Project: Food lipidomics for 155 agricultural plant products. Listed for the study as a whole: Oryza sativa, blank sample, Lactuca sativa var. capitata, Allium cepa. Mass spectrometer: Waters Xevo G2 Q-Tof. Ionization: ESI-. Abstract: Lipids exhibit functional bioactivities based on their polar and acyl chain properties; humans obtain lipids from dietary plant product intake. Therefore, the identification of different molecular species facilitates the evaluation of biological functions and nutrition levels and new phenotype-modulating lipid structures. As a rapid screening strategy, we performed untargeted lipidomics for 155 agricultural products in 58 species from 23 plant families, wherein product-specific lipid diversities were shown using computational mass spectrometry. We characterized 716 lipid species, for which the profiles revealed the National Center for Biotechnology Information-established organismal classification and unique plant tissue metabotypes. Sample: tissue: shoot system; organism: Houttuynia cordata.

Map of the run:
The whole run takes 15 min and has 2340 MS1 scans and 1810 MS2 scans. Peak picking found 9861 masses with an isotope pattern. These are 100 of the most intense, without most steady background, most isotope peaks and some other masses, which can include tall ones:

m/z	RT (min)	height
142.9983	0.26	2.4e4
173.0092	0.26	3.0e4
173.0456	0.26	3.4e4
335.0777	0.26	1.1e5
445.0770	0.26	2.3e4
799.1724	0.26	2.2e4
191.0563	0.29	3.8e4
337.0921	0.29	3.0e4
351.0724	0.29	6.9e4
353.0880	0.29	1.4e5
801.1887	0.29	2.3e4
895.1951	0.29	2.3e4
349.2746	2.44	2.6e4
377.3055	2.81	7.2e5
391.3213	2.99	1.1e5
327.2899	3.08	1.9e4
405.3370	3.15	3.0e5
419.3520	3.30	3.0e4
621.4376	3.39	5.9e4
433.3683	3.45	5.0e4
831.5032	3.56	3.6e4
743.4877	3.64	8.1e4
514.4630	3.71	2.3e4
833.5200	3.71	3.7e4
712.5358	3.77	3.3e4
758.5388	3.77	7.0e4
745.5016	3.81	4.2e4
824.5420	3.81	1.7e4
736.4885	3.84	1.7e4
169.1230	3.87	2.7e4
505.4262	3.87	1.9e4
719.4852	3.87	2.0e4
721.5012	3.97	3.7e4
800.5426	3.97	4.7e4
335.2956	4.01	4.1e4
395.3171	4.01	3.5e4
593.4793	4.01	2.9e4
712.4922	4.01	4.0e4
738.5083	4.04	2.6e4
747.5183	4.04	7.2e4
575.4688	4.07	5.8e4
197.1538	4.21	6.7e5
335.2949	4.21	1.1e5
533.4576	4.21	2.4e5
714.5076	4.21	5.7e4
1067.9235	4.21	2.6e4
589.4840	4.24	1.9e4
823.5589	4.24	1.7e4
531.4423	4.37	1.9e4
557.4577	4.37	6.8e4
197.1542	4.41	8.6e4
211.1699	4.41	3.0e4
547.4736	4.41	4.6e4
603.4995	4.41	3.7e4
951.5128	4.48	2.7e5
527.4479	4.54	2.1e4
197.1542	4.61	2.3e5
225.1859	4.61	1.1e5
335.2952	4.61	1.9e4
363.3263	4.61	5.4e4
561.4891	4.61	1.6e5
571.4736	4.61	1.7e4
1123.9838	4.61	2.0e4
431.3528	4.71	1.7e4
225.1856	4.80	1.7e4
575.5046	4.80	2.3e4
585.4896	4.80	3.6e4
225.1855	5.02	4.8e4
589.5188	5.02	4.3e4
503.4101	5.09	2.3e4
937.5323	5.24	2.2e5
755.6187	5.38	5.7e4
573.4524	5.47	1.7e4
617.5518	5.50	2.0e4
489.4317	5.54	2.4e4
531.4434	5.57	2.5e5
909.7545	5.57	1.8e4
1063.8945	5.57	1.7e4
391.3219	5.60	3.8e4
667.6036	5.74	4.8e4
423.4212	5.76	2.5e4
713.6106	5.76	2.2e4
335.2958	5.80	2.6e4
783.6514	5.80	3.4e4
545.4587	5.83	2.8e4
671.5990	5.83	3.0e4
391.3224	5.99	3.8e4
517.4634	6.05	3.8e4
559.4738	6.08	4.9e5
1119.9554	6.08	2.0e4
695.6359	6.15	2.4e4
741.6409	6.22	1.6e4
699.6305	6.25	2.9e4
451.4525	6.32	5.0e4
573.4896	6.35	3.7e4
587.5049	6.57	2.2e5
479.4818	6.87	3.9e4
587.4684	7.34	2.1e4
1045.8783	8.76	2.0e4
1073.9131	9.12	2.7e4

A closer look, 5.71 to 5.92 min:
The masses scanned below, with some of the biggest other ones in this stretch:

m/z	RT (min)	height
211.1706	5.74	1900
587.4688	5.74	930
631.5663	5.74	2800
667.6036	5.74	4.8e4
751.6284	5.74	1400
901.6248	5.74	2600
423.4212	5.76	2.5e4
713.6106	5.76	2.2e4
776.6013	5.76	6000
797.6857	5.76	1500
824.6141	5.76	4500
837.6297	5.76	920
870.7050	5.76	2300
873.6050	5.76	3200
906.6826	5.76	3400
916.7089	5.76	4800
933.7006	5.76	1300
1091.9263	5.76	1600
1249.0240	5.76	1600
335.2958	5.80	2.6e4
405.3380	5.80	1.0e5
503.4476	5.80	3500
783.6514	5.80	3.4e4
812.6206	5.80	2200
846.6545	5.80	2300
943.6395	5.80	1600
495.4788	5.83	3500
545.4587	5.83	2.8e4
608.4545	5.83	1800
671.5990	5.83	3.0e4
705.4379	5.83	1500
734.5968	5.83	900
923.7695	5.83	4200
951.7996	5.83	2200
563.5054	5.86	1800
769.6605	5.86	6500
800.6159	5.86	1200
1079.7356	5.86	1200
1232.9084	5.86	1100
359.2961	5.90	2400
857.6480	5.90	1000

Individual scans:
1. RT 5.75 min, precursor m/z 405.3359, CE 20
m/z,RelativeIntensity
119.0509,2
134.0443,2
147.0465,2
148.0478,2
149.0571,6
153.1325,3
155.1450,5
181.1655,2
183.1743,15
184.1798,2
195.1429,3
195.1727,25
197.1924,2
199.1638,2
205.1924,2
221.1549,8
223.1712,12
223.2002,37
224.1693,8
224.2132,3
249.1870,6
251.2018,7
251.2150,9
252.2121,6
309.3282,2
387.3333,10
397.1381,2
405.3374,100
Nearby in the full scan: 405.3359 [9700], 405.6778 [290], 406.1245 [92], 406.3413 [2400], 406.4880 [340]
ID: Best ion formula, uncertain: C26H45O3-. A better scan would help confirm this.

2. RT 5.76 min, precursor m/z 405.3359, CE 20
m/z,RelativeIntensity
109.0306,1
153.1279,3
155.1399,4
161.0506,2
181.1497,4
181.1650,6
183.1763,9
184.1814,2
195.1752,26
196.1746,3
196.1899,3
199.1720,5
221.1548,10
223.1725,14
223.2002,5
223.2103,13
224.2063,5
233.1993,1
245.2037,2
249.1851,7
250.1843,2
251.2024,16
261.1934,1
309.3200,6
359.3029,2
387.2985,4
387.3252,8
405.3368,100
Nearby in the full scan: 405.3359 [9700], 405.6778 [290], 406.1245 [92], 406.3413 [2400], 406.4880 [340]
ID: Best ion formula, uncertain: C26H45O3-. A better scan would help confirm this. (p = 0.80).
Annotated peaks:
- 153.1279 = C10H17O-
- 183.1763 = C12H23O-
- 195.1752 = C13H23O-
- 221.1548 = C14H21O2- (C12H24O lost)
- 249.1851 = C16H25O2- (C10H20O lost)
- 251.2024 = C16H27O2- (C10H18O lost)
- 387.3252 = C26H43O2- (H2O lost)
- 405.3368 = precursor

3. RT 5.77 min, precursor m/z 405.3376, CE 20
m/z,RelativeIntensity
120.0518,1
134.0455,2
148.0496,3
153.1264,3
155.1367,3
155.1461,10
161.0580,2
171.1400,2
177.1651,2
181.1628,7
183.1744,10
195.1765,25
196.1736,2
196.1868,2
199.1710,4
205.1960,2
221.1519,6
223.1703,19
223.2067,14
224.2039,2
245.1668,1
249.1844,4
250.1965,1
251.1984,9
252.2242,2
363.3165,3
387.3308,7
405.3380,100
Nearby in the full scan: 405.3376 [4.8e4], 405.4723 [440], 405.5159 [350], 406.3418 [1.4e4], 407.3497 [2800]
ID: Best ion formula, uncertain: C26H45O3-. A better scan would help confirm this.

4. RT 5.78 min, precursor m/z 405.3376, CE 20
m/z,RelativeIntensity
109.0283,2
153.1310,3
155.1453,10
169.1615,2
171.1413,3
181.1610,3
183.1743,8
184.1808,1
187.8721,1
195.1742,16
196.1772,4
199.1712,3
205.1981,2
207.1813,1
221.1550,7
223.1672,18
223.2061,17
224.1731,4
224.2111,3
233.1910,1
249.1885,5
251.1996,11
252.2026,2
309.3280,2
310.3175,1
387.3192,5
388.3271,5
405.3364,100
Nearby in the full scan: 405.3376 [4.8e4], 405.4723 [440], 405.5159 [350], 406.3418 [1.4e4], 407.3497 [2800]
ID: Best ion formula, uncertain: C26H45O3-. A better scan would help confirm this.

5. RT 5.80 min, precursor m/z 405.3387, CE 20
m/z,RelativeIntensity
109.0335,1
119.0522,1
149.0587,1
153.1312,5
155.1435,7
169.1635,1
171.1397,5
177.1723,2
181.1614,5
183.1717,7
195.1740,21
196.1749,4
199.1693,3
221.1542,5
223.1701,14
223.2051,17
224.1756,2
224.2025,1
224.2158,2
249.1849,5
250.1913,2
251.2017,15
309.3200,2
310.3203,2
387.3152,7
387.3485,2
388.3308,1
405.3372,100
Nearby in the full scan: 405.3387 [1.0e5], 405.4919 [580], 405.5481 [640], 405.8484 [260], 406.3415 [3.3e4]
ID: Best ion formula, uncertain: C26H45O3-. (p = 0.80).
Annotated peaks:
- 155.1435 = C10H19O-
- 171.1397 = C10H19O2-
- 195.1740 = C13H23O-
- 199.1693 = C12H23O2-
- 221.1542 = C14H21O2- (C12H24O lost)
- 223.1701 = C14H23O2- (C12H22O lost)
- 223.2051 = C15H27O- (C11H18O2 lost)
- 249.1849 = C16H25O2- (C10H20O lost)
- 251.2017 = C16H27O2- (C10H18O lost)
- 405.3372 = precursor

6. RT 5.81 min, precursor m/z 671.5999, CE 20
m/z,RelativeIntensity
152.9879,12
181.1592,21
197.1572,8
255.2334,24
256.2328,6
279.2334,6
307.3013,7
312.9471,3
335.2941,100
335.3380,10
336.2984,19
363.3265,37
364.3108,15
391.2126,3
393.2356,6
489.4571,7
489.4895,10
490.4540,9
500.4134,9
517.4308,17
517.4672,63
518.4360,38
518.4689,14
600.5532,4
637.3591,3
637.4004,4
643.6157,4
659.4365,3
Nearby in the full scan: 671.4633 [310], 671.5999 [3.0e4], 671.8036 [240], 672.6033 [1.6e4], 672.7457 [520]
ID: Best ion formula, uncertain: C44H79O4-. A better scan would help confirm this. (p = 0.69).
Annotated peaks:
- 181.1592 = C12H21O-
- 255.2334 = C16H31O2-
- 279.2334 = C18H31O2-
- 307.3013 = C21H39O-
- 335.2941 = C22H39O2-
- 363.3265 = C24H43O2-
- 364.3108 = C27H40-•
- 518.4360 = C33H58O4-•

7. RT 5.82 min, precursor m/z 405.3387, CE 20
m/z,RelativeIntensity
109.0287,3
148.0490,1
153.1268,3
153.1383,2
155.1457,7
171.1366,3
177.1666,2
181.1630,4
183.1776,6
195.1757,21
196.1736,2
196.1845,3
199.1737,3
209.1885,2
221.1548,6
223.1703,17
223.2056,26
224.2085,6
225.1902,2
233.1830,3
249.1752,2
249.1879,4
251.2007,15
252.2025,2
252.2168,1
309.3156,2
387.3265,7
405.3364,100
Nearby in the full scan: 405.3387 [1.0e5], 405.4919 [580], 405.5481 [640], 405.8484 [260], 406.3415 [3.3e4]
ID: Best ion formula, uncertain: C26H45O3-. (p = 0.80).
Annotated peaks:
- 109.0287 = C6H5O2-
- 195.1757 = C13H23O-
- 221.1548 = C14H21O2- (C12H24O lost)
- 223.1703 = C14H23O2- (C12H22O lost)
- 223.2056 = C15H27O- (C11H18O2 lost)
- 251.2007 = C16H27O2- (C10H18O lost)
- 309.3156 = C21H41O- (C5H4O2 lost)
- 387.3265 = C26H43O2- (H2O lost)
- 405.3364 = precursor

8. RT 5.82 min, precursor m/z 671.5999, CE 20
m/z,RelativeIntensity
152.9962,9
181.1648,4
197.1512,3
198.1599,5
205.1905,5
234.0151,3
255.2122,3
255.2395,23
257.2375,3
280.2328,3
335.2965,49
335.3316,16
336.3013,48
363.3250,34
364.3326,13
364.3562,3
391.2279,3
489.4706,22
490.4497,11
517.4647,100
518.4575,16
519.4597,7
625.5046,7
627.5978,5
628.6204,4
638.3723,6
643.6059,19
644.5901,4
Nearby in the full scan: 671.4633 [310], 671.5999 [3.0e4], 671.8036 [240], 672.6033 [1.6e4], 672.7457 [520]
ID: Best ion formula, uncertain: C44H79O4-. A better scan would help confirm this. (p = 0.69).
Annotated peaks:
- 335.2965 = C22H39O2-
- 335.3316 = C23H43O-
- 363.3250 = C24H43O2-
- 517.4647 = C34H61O3- (C10H18O lost)
- 643.6059 = C43H79O3- (CO lost)

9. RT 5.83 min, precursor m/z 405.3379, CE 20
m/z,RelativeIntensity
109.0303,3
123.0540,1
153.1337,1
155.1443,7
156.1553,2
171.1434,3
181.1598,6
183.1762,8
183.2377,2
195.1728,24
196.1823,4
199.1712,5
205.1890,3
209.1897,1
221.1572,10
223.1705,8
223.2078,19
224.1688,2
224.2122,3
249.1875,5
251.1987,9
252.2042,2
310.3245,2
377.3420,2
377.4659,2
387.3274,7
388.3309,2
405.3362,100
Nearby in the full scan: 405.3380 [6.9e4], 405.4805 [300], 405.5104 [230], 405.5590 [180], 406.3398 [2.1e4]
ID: Best ion formula, uncertain: C26H45O3-. (p = 0.80).
Annotated peaks:
- 109.0303 = C6H5O2-
- 155.1443 = C10H19O-
- 181.1598 = C12H21O-
- 183.1762 = C12H23O-
- 199.1712 = C12H23O2-
- 209.1897 = C14H25O- (C12H20O2 lost)
- 223.1705 = C14H23O2- (C12H22O lost)
- 223.2078 = C15H27O- (C11H18O2 lost)
- 377.3420 = C25H45O2- (CO lost)
- 387.3274 = C26H43O2- (H2O lost)
- 405.3362 = precursor

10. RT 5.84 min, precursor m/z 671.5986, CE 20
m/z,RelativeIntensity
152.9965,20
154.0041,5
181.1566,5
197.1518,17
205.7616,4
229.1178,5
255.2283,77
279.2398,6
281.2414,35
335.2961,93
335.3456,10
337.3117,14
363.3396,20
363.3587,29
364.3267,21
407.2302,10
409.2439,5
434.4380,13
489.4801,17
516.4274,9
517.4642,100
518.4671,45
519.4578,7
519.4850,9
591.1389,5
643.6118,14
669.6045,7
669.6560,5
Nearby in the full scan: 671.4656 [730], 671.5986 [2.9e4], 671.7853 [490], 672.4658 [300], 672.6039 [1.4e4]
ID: Best ion formula, uncertain: C44H79O4-.

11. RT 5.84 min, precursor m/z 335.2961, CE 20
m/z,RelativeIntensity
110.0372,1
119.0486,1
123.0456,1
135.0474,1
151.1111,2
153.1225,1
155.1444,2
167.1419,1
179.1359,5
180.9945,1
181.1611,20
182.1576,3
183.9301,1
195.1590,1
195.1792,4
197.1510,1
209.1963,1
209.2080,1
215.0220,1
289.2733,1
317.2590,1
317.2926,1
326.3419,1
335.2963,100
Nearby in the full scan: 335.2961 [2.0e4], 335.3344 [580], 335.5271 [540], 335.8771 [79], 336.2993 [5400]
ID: Elutes with scan 6, whose fragments include this mass, so it may be a piece broken off in the ion source. Without that clue: Fragments with one fitting formula: 155.1444 C10H19O-, 123.0456 C7H7O2-.

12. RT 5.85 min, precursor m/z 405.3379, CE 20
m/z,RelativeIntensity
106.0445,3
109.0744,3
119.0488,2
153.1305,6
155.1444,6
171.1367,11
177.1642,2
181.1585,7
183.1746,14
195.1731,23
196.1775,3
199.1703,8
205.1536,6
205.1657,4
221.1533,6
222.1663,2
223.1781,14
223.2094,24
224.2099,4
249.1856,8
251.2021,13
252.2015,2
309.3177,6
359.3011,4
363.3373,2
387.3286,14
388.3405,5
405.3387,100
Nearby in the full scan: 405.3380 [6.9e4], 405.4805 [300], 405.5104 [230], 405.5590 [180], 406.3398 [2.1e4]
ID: Best ion formula, uncertain: C26H45O3-. A better scan would help confirm this.

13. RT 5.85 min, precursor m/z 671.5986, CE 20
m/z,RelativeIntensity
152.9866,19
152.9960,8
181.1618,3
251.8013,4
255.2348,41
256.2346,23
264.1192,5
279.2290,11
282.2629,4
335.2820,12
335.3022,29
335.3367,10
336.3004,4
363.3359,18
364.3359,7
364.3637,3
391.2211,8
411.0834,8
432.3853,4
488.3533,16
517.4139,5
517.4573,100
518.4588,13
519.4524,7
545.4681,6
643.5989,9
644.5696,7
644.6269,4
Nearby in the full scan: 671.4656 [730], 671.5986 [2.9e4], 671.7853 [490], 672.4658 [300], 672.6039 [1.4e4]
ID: Best ion formula, uncertain: C44H79O4-. Some main peaks are unassigned, so the spectrum may be mixed.

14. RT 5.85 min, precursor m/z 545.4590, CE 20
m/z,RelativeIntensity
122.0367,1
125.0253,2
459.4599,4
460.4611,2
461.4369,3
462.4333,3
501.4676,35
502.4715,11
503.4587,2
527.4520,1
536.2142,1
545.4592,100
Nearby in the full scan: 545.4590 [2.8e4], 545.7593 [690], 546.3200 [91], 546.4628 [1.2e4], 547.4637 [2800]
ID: Best ion formula, uncertain: C35H61O4-. A better scan would help confirm this. (p = 0.82).
Annotated peaks:
- 125.0253 = C6H5O3-
- 461.4369 = C31H57O2- (C4H4O2 lost)
- 501.4676 = C34H61O2- (CO2 lost)
- 545.4592 = precursor

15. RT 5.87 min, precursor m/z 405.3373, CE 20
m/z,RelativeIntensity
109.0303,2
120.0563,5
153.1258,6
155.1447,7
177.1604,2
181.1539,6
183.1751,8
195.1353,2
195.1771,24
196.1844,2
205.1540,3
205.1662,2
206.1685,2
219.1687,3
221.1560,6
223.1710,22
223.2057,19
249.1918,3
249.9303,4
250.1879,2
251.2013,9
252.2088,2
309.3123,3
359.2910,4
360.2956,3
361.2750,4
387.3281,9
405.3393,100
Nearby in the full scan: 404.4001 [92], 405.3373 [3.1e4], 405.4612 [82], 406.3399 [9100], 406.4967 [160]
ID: Best ion formula, uncertain: C26H45O3-. A better scan would help confirm this. (p = 0.80).
Annotated peaks:
- 109.0303 = C6H5O2-
- 155.1447 = C10H19O-
- 183.1751 = C12H23O-
- 223.1710 = C14H23O2- (C12H22O lost)
- 223.2057 = C15H27O- (C11H18O2 lost)
- 251.2013 = C16H27O2- (C10H18O lost)
- 361.2750 = C23H37O3- (C3H8 lost)
- 387.3281 = C26H43O2- (H2O lost)
- 405.3393 = precursor

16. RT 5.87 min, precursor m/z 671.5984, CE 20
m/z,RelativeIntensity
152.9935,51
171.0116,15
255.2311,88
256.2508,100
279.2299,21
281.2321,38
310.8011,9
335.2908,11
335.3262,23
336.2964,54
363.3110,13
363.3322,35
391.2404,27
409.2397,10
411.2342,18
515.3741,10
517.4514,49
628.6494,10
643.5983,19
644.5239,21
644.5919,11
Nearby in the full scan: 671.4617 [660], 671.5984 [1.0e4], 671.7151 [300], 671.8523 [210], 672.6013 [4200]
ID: Best ion formula, uncertain: C44H79O4-. Some main peaks are unassigned, so the spectrum may be mixed.

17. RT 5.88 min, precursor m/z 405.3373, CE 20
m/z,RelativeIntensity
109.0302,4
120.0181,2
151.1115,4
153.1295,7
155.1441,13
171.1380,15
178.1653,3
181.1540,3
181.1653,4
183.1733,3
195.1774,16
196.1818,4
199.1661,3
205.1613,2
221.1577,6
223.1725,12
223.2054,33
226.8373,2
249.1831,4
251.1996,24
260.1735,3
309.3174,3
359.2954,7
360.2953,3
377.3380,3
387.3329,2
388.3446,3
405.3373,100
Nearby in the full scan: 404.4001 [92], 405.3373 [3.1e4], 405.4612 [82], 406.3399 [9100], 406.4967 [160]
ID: Best ion formula, uncertain: C26H45O3-. (p = 0.81).
Annotated peaks:
- 109.0302 = C6H5O2-
- 151.1115 = C10H15O-
- 155.1441 = C10H19O-
- 171.1380 = C10H19O2-
- 223.2054 = C15H27O- (C11H18O2 lost)
- 251.1996 = C16H27O2- (C10H18O lost)
- 309.3174 = C21H41O- (C5H4O2 lost)
- 359.2954 = C24H39O2- (C2H6O lost)
- 405.3373 = precursor

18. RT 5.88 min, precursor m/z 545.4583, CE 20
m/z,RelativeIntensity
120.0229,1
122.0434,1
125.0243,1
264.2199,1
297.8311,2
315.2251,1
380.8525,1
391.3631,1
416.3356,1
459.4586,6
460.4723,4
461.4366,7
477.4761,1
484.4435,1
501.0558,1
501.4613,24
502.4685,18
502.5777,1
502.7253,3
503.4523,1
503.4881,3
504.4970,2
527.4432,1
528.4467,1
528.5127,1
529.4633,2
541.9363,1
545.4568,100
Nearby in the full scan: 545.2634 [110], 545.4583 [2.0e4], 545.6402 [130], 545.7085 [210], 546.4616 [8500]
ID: Best ion formula, uncertain: C35H61O4-. A better scan would help confirm this.

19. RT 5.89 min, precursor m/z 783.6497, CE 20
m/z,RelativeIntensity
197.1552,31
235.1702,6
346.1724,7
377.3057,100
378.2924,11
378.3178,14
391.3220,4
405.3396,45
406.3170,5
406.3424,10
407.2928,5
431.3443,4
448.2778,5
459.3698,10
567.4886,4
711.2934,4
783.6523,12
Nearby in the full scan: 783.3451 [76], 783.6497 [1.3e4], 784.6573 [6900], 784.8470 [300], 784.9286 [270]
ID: Best ion formula, uncertain: C50H87O6-. (p = 0.51).
Annotated peaks:
- 197.1552 = C12H21O2-
- 235.1702 = C15H23O2-
- 377.3057 = C24H41O3-
- 378.2924 = C27H38O-•
- 391.3220 = C25H43O3-
- 407.2928 = C28H39O2-
- 459.3698 = C26H51O6-
- 783.6523 = precursor

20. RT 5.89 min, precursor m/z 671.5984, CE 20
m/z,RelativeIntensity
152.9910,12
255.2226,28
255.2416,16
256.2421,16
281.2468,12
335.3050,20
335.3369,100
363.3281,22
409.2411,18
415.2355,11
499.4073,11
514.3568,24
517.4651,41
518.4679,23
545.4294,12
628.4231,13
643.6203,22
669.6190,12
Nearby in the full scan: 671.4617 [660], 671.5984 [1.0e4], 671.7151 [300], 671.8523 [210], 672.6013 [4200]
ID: Best ion formula, uncertain: C44H79O4-. A better scan would help confirm this. Some main peaks are unassigned, so the spectrum may be mixed.

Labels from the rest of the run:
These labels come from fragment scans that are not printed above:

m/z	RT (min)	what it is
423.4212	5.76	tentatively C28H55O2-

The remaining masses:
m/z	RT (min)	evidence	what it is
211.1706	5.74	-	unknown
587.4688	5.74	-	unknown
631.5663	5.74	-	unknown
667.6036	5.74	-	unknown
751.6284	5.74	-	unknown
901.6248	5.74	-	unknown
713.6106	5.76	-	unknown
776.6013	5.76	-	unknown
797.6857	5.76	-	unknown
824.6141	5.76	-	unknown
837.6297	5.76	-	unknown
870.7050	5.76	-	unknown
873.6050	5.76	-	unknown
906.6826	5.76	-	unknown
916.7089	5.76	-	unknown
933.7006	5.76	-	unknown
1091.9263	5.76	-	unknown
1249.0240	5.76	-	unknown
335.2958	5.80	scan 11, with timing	probably an in-source fragment of the molecule that gives 671.5990 (tentatively C44H79O4-)
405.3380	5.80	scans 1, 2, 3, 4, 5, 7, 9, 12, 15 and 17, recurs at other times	tentatively C26H45O3- (perhaps background, or a peak's tail)
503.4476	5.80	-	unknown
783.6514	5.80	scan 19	tentatively C50H87O6-
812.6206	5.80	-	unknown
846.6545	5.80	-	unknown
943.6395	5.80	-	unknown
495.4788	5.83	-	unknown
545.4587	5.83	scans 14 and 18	tentatively C35H61O4-
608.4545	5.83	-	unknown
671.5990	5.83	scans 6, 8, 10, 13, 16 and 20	tentatively C44H79O4-
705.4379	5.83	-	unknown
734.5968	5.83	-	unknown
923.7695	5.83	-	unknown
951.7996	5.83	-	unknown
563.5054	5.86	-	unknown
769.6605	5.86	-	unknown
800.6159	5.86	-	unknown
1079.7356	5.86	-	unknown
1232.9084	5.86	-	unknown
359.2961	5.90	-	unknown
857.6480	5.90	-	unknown